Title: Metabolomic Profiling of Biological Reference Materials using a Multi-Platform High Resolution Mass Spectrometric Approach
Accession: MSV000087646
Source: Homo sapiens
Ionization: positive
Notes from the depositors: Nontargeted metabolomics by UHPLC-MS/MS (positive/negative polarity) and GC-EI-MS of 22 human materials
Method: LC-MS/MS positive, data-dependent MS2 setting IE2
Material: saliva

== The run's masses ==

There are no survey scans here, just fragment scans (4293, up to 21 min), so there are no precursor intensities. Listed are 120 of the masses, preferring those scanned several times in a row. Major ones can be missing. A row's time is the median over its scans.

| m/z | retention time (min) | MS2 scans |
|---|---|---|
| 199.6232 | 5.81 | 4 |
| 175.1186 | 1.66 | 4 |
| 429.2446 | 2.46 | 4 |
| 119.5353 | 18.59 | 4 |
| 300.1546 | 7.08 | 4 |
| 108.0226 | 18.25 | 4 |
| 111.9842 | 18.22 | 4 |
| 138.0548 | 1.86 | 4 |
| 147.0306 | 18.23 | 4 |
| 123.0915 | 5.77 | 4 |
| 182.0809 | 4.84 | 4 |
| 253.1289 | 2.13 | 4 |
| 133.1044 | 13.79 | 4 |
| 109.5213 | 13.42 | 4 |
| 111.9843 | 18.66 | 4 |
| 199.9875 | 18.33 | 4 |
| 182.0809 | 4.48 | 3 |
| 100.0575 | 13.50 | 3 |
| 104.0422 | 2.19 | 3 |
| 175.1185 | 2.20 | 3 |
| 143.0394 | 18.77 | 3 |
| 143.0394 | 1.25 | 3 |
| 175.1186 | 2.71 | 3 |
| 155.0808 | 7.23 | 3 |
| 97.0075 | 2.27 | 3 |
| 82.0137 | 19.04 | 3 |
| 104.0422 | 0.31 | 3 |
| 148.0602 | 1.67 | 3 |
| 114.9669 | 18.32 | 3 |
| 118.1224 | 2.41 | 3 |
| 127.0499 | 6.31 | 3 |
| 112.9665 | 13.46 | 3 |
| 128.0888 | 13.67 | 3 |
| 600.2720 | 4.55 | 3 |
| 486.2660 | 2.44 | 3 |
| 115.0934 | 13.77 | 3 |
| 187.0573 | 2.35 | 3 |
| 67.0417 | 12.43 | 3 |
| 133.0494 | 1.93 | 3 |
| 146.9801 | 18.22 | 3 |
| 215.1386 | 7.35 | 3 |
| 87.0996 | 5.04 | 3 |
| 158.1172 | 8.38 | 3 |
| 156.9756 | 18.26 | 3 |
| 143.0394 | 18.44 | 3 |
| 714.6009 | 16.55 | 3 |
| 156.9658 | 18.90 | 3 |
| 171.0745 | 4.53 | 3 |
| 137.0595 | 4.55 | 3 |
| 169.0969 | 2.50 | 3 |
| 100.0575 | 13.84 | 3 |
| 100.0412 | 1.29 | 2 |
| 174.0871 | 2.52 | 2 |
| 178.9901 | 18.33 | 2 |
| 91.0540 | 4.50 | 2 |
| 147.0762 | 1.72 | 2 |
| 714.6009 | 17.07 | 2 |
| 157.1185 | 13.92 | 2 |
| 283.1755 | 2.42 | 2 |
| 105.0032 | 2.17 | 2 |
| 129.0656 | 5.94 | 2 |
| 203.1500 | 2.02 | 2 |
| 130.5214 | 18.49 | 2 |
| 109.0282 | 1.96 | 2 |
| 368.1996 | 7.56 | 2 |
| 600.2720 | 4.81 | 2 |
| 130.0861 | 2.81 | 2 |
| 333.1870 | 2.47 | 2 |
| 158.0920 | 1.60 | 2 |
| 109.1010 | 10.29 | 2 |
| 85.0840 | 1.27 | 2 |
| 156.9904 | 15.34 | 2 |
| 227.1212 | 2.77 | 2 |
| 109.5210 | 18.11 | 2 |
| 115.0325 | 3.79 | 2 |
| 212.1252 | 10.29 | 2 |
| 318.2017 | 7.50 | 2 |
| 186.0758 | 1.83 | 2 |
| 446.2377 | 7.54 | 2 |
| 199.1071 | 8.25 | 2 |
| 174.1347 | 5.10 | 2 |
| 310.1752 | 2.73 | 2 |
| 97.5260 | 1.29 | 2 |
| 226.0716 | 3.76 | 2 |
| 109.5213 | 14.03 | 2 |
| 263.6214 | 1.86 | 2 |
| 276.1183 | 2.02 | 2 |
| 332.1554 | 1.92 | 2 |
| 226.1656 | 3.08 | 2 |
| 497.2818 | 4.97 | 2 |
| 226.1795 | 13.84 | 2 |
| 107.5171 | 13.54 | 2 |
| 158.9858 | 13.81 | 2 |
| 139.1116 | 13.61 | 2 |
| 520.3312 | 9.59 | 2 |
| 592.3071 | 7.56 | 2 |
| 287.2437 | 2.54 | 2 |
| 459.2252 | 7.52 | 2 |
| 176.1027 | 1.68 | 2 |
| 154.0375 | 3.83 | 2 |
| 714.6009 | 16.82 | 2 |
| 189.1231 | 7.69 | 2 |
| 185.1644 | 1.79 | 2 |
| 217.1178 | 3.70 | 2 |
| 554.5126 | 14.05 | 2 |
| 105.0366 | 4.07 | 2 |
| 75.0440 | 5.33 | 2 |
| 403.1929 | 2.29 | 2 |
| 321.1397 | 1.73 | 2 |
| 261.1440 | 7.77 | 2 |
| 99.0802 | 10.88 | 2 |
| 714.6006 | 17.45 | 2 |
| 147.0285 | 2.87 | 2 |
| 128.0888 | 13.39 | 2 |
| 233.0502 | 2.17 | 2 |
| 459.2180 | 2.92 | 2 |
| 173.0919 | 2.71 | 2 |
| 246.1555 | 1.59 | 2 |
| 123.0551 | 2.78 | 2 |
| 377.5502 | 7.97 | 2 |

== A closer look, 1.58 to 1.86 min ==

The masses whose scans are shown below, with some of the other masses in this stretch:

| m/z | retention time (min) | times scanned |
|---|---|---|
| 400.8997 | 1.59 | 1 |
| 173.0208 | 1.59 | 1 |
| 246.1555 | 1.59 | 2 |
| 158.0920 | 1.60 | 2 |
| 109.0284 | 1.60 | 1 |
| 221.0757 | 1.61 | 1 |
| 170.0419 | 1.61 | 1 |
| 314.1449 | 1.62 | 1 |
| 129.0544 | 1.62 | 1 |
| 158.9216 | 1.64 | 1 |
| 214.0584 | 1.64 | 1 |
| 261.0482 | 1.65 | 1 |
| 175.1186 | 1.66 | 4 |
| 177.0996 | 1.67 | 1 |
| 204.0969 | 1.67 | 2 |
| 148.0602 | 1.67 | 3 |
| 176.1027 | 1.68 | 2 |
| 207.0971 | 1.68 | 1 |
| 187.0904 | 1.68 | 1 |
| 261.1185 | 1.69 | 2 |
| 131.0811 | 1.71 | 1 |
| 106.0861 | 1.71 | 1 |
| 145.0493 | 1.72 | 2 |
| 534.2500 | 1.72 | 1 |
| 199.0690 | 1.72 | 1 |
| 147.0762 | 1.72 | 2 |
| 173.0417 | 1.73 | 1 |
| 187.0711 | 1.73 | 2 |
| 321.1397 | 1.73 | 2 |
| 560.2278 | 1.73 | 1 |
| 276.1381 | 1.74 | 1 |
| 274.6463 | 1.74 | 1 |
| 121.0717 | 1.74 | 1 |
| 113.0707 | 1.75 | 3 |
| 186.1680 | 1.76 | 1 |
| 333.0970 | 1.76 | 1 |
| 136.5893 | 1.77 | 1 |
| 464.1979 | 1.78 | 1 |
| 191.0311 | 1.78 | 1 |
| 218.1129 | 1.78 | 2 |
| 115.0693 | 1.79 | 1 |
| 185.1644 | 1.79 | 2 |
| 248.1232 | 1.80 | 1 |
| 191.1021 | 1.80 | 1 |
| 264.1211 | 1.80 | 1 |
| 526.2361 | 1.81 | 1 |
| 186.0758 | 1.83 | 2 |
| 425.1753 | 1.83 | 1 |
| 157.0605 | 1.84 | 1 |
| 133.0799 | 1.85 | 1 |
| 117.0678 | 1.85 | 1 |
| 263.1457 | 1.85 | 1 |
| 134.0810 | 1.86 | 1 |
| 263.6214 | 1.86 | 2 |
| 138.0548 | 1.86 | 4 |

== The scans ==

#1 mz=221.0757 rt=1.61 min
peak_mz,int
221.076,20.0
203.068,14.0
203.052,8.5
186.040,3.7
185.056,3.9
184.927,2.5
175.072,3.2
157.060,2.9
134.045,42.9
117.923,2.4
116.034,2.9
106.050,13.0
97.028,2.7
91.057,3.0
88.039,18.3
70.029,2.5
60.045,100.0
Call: Ion C7H13N2O6+, likely [M+H]+ of C7H12N2O6; structure open. Estimated probability 0.97. Class: Carboxylic acids and derivatives.
Ranked candidates for C7H12N2O6 [M+H]+:
H-ser-asp-oh, NC(CO)C(=O)NC(CC(=O)O)C(=O)O: 0.48
something else: 0.52
Fragment ions:
60.045: C2H6NO+
88.039: C3H6NO2+
106.050: C3H8NO3+
134.045: C4H8NO4+ loss of C3H5NO2
221.076: C7H13N2O6+ precursor

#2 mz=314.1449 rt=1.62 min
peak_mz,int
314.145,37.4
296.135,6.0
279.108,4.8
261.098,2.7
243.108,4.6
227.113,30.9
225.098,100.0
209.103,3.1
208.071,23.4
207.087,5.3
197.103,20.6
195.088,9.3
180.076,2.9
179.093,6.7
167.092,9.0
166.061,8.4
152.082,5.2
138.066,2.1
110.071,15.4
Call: Likely CC(NC(=O)C(Cc1cnc[nH]1)NC(=O)C(N)CO)C(=O)O or a close isomer (C12H19N5O5, [M+H]+). Estimated probability 0.71.
Fragment ions:
110.071: C5H8N3+
152.082: C7H10N3O+
166.061: C7H8N3O2+
167.092: C7H11N4O+
179.093: C8H11N4O+
195.088: C8H11N4O2+
197.103: C8H13N4O2+
207.087: C9H11N4O2+
208.071: C9H10N3O3+
225.098: C9H13N4O3+ loss of C3H7NO2
227.113: C9H15N4O3+ loss of C3H5NO2
243.108: C9H15N4O4+ loss of C3H5NO
279.108: C12H15N4O4+ loss of H2O + NH3
296.135: C12H18N5O4+ loss of H2O
314.145: C12H20N5O5+ precursor

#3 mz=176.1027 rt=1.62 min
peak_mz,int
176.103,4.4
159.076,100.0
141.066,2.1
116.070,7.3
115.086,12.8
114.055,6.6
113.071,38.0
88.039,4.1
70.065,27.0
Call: [M+H]+ of Citrulline (C6H13N3O3); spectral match. NC(=O)NCCCC(N)C(=O)O. (Organic acids and derivatives > Carboxylic acids and derivatives).
Fragment ions:
70.065: C4H8N+
113.071: C5H9N2O+ loss of CH5NO2
114.055: C5H8NO2+ loss of CH6N2O
115.086: C5H11N2O+ loss of CH3NO2
116.070: C5H10NO2+ loss of CH4N2O
141.066: C6H9N2O2+ loss of H2O + NH3
159.076: C6H11N2O3+ loss of NH3
176.103: C6H14N3O3+ precursor

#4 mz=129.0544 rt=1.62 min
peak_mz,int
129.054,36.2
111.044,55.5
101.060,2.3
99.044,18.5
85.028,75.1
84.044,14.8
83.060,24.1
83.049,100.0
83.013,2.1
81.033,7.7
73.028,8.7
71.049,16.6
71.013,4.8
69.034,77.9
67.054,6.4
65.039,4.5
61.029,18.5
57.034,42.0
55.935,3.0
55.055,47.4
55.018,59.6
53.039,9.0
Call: The ion is C6H9O3+. Estimated probability 1.00.
Fragment ions:
53.039: C4H5+ loss of C2H4O3
55.018: C3H3O+ loss of C3H6O2
55.055: C4H7+ loss of C2H2O3
57.034: C3H5O+ loss of C3H4O2
61.029: C2H5O2+ loss of C4H4O
65.039: C5H5+ loss of CH2O2 + H2O
67.054: C5H7+ loss of CH2O3
69.034: C4H5O+ loss of C2H4O2
71.013: C3H3O2+ loss of C3H6O
71.049: C4H7O+ loss of C2H2O2
73.028: C3H5O2+ loss of C3H4O
81.033: C5H5O+ loss of CH4O2
83.049: C5H7O+ loss of CH2O2
85.028: C4H5O2+ loss of C2H4O
99.044: C5H7O2+ loss of CH2O
111.044: C6H7O2+ loss of H2O
129.054: C6H9O3+ precursor

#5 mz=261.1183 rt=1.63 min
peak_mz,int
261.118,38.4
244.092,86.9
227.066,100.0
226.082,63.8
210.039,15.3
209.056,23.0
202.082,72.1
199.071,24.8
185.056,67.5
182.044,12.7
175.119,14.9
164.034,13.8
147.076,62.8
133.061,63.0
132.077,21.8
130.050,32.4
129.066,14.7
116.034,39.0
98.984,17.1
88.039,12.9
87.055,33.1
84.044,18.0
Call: Ion C9H17N4O5+, likely [M+H]+ of C9H16N4O5; structure open. Estimated probability 0.98. Class: Carboxylic acids and derivatives.
Ranked candidates for C9H16N4O5 [M+H]+:
Asn-Gln, NC(=O)CCC(NC(=O)C(N)CC(N)=O)C(=O)O: 0.12
Glutaminyl-asparagine, NC(=O)CCC(N)C(=O)NC(CC(N)=O)C(=O)O: 0.06
something else: 0.82
Fragment ions:
84.044: C4H6NO+
87.055: C3H7N2O+
88.039: C3H6NO2+
116.034: C4H6NO3+
129.066: C5H9N2O2+
130.050: C5H8NO3+
132.077: C4H10N3O2+
133.061: C4H9N2O3+
147.076: C5H11N2O3+
164.034: C8H6NO3+
175.119: C6H15N4O2+ loss of C3H2O3
182.044: C8H8NO4+
185.056: C7H9N2O4+ loss of C2H8N2O
199.071: C8H11N2O4+ loss of CH6N2O
202.082: C7H12N3O4+ loss of C2H5NO
226.082: C9H12N3O4+ loss of H2O + NH3
244.092: C9H14N3O5+ loss of NH3
261.118: C9H17N4O5+ precursor

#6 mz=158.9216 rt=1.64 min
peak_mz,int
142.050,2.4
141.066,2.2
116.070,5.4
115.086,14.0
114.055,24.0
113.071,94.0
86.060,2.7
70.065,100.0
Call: Not annotated.

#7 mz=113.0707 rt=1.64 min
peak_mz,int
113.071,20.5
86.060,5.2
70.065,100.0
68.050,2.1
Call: The ion is C5H9N2O+. May be an in-source fragment. Estimated probability 1.00.
Fragment ions:
70.065: C4H8N+ loss of HNCO
86.060: C4H8NO+ loss of HCN
113.071: C5H9N2O+ precursor

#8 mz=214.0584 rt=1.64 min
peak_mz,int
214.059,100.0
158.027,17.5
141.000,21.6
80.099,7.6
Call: Elutes with scan 3, and together they fit one molecule, C6H13N3O3, as [M+H]+ there and [M+K]+ here. That would make the ion C6H13KN3O3+.

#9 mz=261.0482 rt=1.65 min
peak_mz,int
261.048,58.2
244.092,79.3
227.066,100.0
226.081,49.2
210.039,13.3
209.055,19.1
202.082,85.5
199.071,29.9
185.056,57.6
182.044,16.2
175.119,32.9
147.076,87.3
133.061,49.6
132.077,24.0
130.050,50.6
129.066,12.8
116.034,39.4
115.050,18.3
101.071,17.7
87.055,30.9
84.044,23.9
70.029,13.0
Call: Low-mass fragments fit 147.076 C5H11N2O3+, 130.050 C5H8NO3+, 116.034 C4H6NO3+, 115.050 C4H7N2O2+, 101.071 C4H9N2O+, 87.055 C3H7N2O+, 84.044 C4H6NO+, 70.029 C3H4NO+. Possible markers: 84.044 (glutamate or glutamine fragment).

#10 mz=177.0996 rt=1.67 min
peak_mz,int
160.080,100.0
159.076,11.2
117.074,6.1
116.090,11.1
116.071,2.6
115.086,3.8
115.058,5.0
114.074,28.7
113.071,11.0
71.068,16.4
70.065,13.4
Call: The ion is C8H14N2NaO+. This ion alone may not settle the call. Much of the strong signal is not assigned to this ion.

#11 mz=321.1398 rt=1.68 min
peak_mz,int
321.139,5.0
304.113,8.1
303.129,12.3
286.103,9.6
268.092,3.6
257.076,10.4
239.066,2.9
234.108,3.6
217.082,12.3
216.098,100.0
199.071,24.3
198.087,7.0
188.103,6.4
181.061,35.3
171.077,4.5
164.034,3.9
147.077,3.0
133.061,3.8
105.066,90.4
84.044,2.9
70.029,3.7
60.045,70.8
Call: Tentatively Ser-Gln-Ser, NC(=O)CCC(NC(=O)C(N)CO)C(=O)NC(CO)C(=O)O or a related isomer (C11H20N4O7, [M+H]+). Estimated probability 0.51.
Ranked candidates for C11H20N4O7 [M+H]+:
Ser-Gln-Ser, NC(=O)CCC(NC(=O)C(N)CO)C(=O)NC(CO)C(=O)O: 0.41
something else: 0.59
Fragment ions:
60.045: C2H6NO+
105.066: C3H9N2O2+
171.077: C7H11N2O3+
181.061: C8H9N2O3+
188.103: C7H14N3O3+
198.087: C8H12N3O3+
199.071: C8H11N2O4+
216.098: C8H14N3O4+
217.082: C8H13N2O5+
257.076: C10H13N2O6+
286.103: C11H16N3O6+ loss of H2O + NH3
303.129: C11H19N4O6+ loss of H2O
304.113: C11H18N3O7+ loss of NH3
321.139: C11H21N4O7+ precursor

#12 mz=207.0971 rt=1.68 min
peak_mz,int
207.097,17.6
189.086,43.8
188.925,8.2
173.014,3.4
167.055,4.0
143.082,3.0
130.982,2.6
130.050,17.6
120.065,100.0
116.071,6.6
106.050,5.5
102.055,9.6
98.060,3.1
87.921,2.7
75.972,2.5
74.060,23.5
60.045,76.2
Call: Tentatively Serinylthreonine, CC(O)C(NC(=O)C(N)CO)C(=O)O or a related isomer (C7H14N2O5, [M+H]+). Estimated probability 0.70. Class: Carboxylic acids and derivatives.
Fragment ions:
60.045: C2H6NO+
74.060: C3H8NO+
102.055: C4H8NO2+
106.050: C3H8NO3+
116.071: C5H10NO2+ loss of C2H5NO3
120.065: C4H10NO3+ loss of C3H5NO2
130.050: C5H8NO3+ loss of C2H7NO2
189.086: C7H13N2O4+ loss of H2O
207.097: C7H15N2O5+ precursor

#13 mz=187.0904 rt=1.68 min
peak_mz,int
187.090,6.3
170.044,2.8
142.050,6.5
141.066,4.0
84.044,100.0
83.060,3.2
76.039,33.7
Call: Low-mass fragments fit 84.044 C4H6NO+. Possible markers: 84.044 (glutamate or glutamine fragment).

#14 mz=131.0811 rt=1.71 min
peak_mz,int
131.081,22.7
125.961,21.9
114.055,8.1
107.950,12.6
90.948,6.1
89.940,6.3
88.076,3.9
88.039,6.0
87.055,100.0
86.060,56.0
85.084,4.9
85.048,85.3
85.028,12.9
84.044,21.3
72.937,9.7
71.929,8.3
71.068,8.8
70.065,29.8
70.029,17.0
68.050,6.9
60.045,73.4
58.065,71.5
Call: Ion C5H11N2O2+, likely [M+H]+ of C5H10N2O2; structure open. Estimated probability 0.83.
Fragment ions:
58.065: C3H8N+ loss of C2H3NO2
60.045: C2H6NO+ loss of C3H5NO
68.050: C4H6N+ loss of CH5NO2
70.029: C3H4NO+ loss of C2H7NO
70.065: C4H8N+ loss of CH3NO2
84.044: C4H6NO+ loss of CH5NO
85.028: C4H5O2+ loss of CH6N2
86.060: C4H8NO+ loss of CH3NO
87.055: C3H7N2O+ loss of C2H4O
88.039: C3H6NO2+ loss of C2H5N
114.055: C5H8NO2+ loss of NH3
131.081: C5H11N2O2+ precursor

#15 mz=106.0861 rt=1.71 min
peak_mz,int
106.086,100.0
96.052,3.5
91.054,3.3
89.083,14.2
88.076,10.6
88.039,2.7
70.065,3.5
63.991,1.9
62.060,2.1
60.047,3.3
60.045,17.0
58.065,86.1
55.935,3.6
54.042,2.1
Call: Ion C4H12NO2+, likely [M+H]+ of C4H11NO2; structure open. Estimated probability 0.89.
Ranked candidates for C4H11NO2 [M+H]+:
2-hydroxy-N,N-dimethylethanamine oxide, C[N+](C)([O-])CCO: 0.30
something else: 0.70
Fragment ions:
58.065: C3H8N+ loss of CH4O2
60.045: C2H6NO+ loss of C2H6O
70.065: C4H8N+ loss of 2 H2O
88.076: C4H10NO+ loss of H2O
106.086: C4H12NO2+ precursor

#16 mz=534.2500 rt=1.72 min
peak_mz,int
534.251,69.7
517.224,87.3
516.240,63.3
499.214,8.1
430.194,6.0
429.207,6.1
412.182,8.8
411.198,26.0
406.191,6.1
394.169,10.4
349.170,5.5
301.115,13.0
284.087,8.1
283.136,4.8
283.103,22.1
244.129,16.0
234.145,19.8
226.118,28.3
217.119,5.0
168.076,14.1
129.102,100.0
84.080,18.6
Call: Best ion formula, uncertain: C20H36N7O10+. Estimated probability 0.73.
Ranked candidates for C20H35N7O10 [M+H]+:
CC(NC(=O)C(N)CC(N)=O)C(=O)NC(CC(=O)O)C(=O)NC(CCCCN)C(=O)NC(CO)C(=O)O (in silico): 0.07
CC(O)C(=O)NC(CC(N)=O)C(=O)NC(CCCCN)C(=O)NC(CC(N)=O)C(=O)NC(CO)C(=O)O (in silico): 0.03
NCCCCC(NC(=O)C(CCC(N)=O)NC(=O)C(CC(=O)O)NC(=O)CN)C(=O)NC(CO)C(=O)O (in silico): 0.03
something else: 0.87
Fragment ions:
84.080: C5H10N+
129.102: C6H13N2O+
168.076: C7H10N3O2+
226.118: C10H16N3O3+
234.145: C9H20N3O4+
244.129: C10H18N3O4+
283.103: C11H15N4O5+
283.136: C7H19N6O6+
284.087: C11H14N3O6+
394.169: C16H28NO10+
412.182: C17H26N5O7+
429.207: C17H29N6O7+
499.214: C20H31N6O9+ loss of H2O + NH3
516.240: C20H34N7O9+ loss of H2O
517.224: C20H33N6O10+ loss of NH3
534.251: C20H36N7O10+ precursor

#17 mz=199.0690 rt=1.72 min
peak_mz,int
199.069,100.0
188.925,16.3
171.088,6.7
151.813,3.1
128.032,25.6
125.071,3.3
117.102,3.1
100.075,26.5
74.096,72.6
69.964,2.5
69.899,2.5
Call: Low-mass fragments fit 100.075 C5H10NO+, 74.096 C4H12N+.

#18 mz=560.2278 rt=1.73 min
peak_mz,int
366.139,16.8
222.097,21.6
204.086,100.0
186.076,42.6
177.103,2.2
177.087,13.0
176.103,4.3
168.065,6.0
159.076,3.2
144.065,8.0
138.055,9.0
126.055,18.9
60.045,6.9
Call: Tentative formulas, best first: C20H38N3O15+, score 0.63. Under C20H38N3O15+: fragment formulas: 366.139 C14H24NO10+, 222.097 C8H16NO6+, 204.086 C8H14NO5+, 186.076 C8H12NO4+, 177.087 C6H13N2O4+, 176.103 C6H14N3O3+, 168.065 C8H10NO3+, 144.065 C6H10NO3+, 138.055 C7H8NO2+, 126.055 C6H8NO2+, 60.045 C2H6NO+.

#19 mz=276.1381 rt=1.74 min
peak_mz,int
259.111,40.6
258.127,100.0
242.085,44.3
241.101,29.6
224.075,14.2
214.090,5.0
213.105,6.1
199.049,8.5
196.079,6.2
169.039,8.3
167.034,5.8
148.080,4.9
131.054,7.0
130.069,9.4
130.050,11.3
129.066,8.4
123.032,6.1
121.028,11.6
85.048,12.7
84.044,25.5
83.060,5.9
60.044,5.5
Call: Losses from the precursor: NH3 to 259.111, H2O to 258.127, H2O + NH3 to 241.101. Low-mass fragments fit 130.050 C5H8NO3+, 129.066 C5H9N2O2+, 84.044 C4H6NO+, 83.060 C4H7N2+, 60.044 C2H6NO+. Possible markers: 84.044 (glutamate or glutamine fragment). Tentative formulas, best first: C11H22N3O3S+, score 0.24.

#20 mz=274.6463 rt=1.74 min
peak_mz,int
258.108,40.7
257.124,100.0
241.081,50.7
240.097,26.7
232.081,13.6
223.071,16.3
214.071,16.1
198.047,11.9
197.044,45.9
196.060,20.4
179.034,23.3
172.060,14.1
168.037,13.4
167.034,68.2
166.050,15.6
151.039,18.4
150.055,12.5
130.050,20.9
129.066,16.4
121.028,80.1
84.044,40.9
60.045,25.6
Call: Low-mass fragments fit 60.045 C2H6NO+.

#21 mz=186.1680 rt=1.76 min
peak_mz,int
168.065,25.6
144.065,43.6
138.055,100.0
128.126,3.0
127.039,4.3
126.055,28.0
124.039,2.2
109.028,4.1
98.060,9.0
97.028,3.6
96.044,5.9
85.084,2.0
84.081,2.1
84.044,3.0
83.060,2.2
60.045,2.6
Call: The ion is C10H21N2O+. What was isolated is the M+1 isotope of that ion.

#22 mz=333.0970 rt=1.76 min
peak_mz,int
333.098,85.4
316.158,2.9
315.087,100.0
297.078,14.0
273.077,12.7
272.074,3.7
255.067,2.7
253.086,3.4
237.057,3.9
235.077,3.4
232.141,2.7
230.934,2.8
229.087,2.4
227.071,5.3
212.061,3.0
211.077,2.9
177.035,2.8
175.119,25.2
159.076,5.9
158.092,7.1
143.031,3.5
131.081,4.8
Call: Losses from the precursor: H2O to 315.087, C2H4O2 to 273.077. Low-mass fragments fit 159.076 C6H11N2O3+, 158.092 C6H12N3O2+. Tentative formulas, best first: C18H13N4O3+, score 0.23.

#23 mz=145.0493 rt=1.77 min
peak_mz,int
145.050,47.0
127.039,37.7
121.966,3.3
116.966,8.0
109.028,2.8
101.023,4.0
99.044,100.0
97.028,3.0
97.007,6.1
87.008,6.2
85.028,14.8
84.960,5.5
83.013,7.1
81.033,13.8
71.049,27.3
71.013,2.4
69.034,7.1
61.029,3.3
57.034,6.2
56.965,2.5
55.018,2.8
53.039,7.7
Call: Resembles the [M+H-H2O]+ spectrum of Monomethyl glutaric acid (COC(=O)CCCC(=O)O, m/z 129.0546); the precursor differs by +O. (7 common, 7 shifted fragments) Ion formula C6H9O4+. Treat the relationship as a lead only.
Fragment ions:
53.039: C4H5+ loss of C2H4O4
55.018: C3H3O+ loss of C3H6O3
57.034: C3H5O+ loss of C3H4O3
61.029: C2H5O2+ loss of C4H4O2
69.034: C4H5O+ loss of C2H4O3
71.013: C3H3O2+ loss of C3H6O2
71.049: C4H7O+ loss of C2H2O3
81.033: C5H5O+ loss of CH2O2 + H2O
85.028: C4H5O2+ loss of C2H4O2
97.028: C5H5O2+ loss of CH4O2
99.044: C5H7O2+ loss of CH2O2
101.023: C4H5O3+ loss of C2H4O
127.039: C6H7O3+ loss of H2O
145.050: C6H9O4+ precursor

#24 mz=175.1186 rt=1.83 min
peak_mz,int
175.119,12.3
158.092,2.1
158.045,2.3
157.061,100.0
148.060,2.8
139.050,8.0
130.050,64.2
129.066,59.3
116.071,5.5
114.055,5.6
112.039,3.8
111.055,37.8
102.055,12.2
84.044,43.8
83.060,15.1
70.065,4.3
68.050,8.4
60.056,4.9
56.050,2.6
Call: The ion is C6H15N4O2+. Estimated probability 0.98. Class: Carboxylic acids and derivatives.
Fragment ions:
68.050: C4H6N+
70.065: C4H8N+
83.060: C4H7N2+ loss of C2H8N2O2
84.044: C4H6NO+ loss of C2H9N3O
102.055: C4H8NO2+ loss of C2H7N3
111.055: C5H7N2O+
114.055: C5H8NO2+ loss of CH7N3
116.071: C5H10NO2+ loss of CH5N3
129.066: C5H9N2O2+ loss of CH6N2
175.119: C6H15N4O2+ precursor

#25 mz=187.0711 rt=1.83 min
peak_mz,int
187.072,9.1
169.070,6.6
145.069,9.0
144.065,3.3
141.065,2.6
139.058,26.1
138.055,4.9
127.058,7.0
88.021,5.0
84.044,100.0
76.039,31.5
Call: The ion is C7H11N2O4+. Estimated probability 1.00. Class: Carboxylic acids and derivatives.
Ranked candidates:
NC(CCC(=O)O)C(=O)NCC(=O)O as [M+H-H2O]+: 0.28
Pyroglutamylglycine, O=C(O)CNC(=O)C1CCC(O)=N1 as [M+H]+: 0.19
something else: 0.53
Fragment ions:
76.039: C2H6NO2+
84.044: C4H6NO+
187.072: C7H11N2O4+ precursor

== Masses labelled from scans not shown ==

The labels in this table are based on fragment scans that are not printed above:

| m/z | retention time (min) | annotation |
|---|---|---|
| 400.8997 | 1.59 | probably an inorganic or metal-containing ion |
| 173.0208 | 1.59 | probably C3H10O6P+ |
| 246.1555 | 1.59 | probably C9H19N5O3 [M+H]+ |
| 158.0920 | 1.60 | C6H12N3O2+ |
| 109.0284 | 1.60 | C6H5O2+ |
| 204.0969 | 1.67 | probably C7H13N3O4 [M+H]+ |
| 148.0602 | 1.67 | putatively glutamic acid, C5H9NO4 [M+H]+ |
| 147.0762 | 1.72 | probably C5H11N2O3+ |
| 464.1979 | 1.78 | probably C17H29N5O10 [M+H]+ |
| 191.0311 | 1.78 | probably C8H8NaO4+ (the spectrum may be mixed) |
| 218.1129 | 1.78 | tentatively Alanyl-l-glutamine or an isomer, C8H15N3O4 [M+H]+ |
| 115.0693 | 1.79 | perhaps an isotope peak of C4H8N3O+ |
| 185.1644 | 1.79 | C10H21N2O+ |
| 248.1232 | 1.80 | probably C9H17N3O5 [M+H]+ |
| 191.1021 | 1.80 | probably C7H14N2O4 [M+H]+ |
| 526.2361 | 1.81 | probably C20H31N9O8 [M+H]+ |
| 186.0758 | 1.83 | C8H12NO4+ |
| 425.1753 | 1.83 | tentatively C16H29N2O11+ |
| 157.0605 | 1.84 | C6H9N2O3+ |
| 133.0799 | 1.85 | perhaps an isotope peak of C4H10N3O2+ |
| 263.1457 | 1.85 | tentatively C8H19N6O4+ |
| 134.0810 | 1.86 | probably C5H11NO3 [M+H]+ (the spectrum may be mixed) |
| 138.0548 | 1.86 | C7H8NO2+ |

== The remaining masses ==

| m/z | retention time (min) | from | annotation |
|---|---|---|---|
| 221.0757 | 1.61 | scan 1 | probably C7H12N2O6 [M+H]+ |
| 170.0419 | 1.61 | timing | probably [M+Na]+ of the molecule that gives 148.0602 (putatively glutamic acid) |
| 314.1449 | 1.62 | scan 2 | likely CC(NC(=O)C(Cc1cnc[nH]1)NC(=O)C(N)CO)C(=O)O or an isomer, C12H19N5O5 [M+H]+ |
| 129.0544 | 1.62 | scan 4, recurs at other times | C6H9O3+ (perhaps background, or a peak's tail) |
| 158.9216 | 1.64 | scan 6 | not assigned |
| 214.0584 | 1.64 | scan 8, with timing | probably [M+K]+ of the molecule that gives 176.1027 (putatively Citrulline) |
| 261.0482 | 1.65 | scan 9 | not assigned |
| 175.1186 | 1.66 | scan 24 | C6H15N4O2+ |
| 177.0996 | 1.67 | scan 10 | probably C8H14N2NaO+ (the spectrum may be mixed) |
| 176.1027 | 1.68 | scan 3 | putatively Citrulline, C6H13N3O3 [M+H]+ |
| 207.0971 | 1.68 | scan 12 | tentatively Serinylthreonine or an isomer, C7H14N2O5 [M+H]+ |
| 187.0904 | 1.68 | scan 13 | not assigned |
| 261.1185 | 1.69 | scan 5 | probably C9H16N4O5 [M+H]+ |
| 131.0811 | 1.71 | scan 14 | probably C5H10N2O2 [M+H]+ |
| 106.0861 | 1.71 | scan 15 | probably C4H11NO2 [M+H]+ |
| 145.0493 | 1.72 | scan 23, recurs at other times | C6H9O4+ (perhaps background, or a peak's tail) |
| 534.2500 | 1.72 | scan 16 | tentatively C20H36N7O10+ |
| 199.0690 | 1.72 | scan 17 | not assigned |
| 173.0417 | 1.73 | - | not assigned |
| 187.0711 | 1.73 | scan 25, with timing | probably [M+H-NH3]+ of the molecule that gives 204.0969 (C7H13N3O4) |
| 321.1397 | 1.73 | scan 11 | tentatively Ser-Gln-Ser or an isomer, C11H20N4O7 [M+H]+ |
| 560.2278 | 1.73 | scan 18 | not assigned |
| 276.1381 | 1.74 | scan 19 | not assigned |
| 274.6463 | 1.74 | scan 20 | not assigned |
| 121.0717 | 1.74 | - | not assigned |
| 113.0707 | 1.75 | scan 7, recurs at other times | C5H9N2O+ (perhaps background, or a peak's tail) |
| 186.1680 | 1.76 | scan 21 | perhaps an isotope peak of C10H21N2O+ |
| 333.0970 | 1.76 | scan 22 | not assigned |
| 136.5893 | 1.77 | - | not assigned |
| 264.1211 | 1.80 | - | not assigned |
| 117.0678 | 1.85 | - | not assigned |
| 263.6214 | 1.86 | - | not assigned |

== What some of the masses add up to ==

- At 1.67 min, 2 masses probably come from one molecule, C7H13N3O4: 204.0969 [M+H]+ and 187.0711 [M+H-NH3]+.
- At 1.67 min, 2 masses probably come from one molecule, putatively glutamic acid (C5H9NO4): 148.0602 [M+H]+ and 170.0419 [M+Na]+.
- At 1.68 min, 2 masses probably come from one molecule, putatively Citrulline (C6H13N3O3): 176.1027 [M+H]+ and 214.0584 [M+K]+.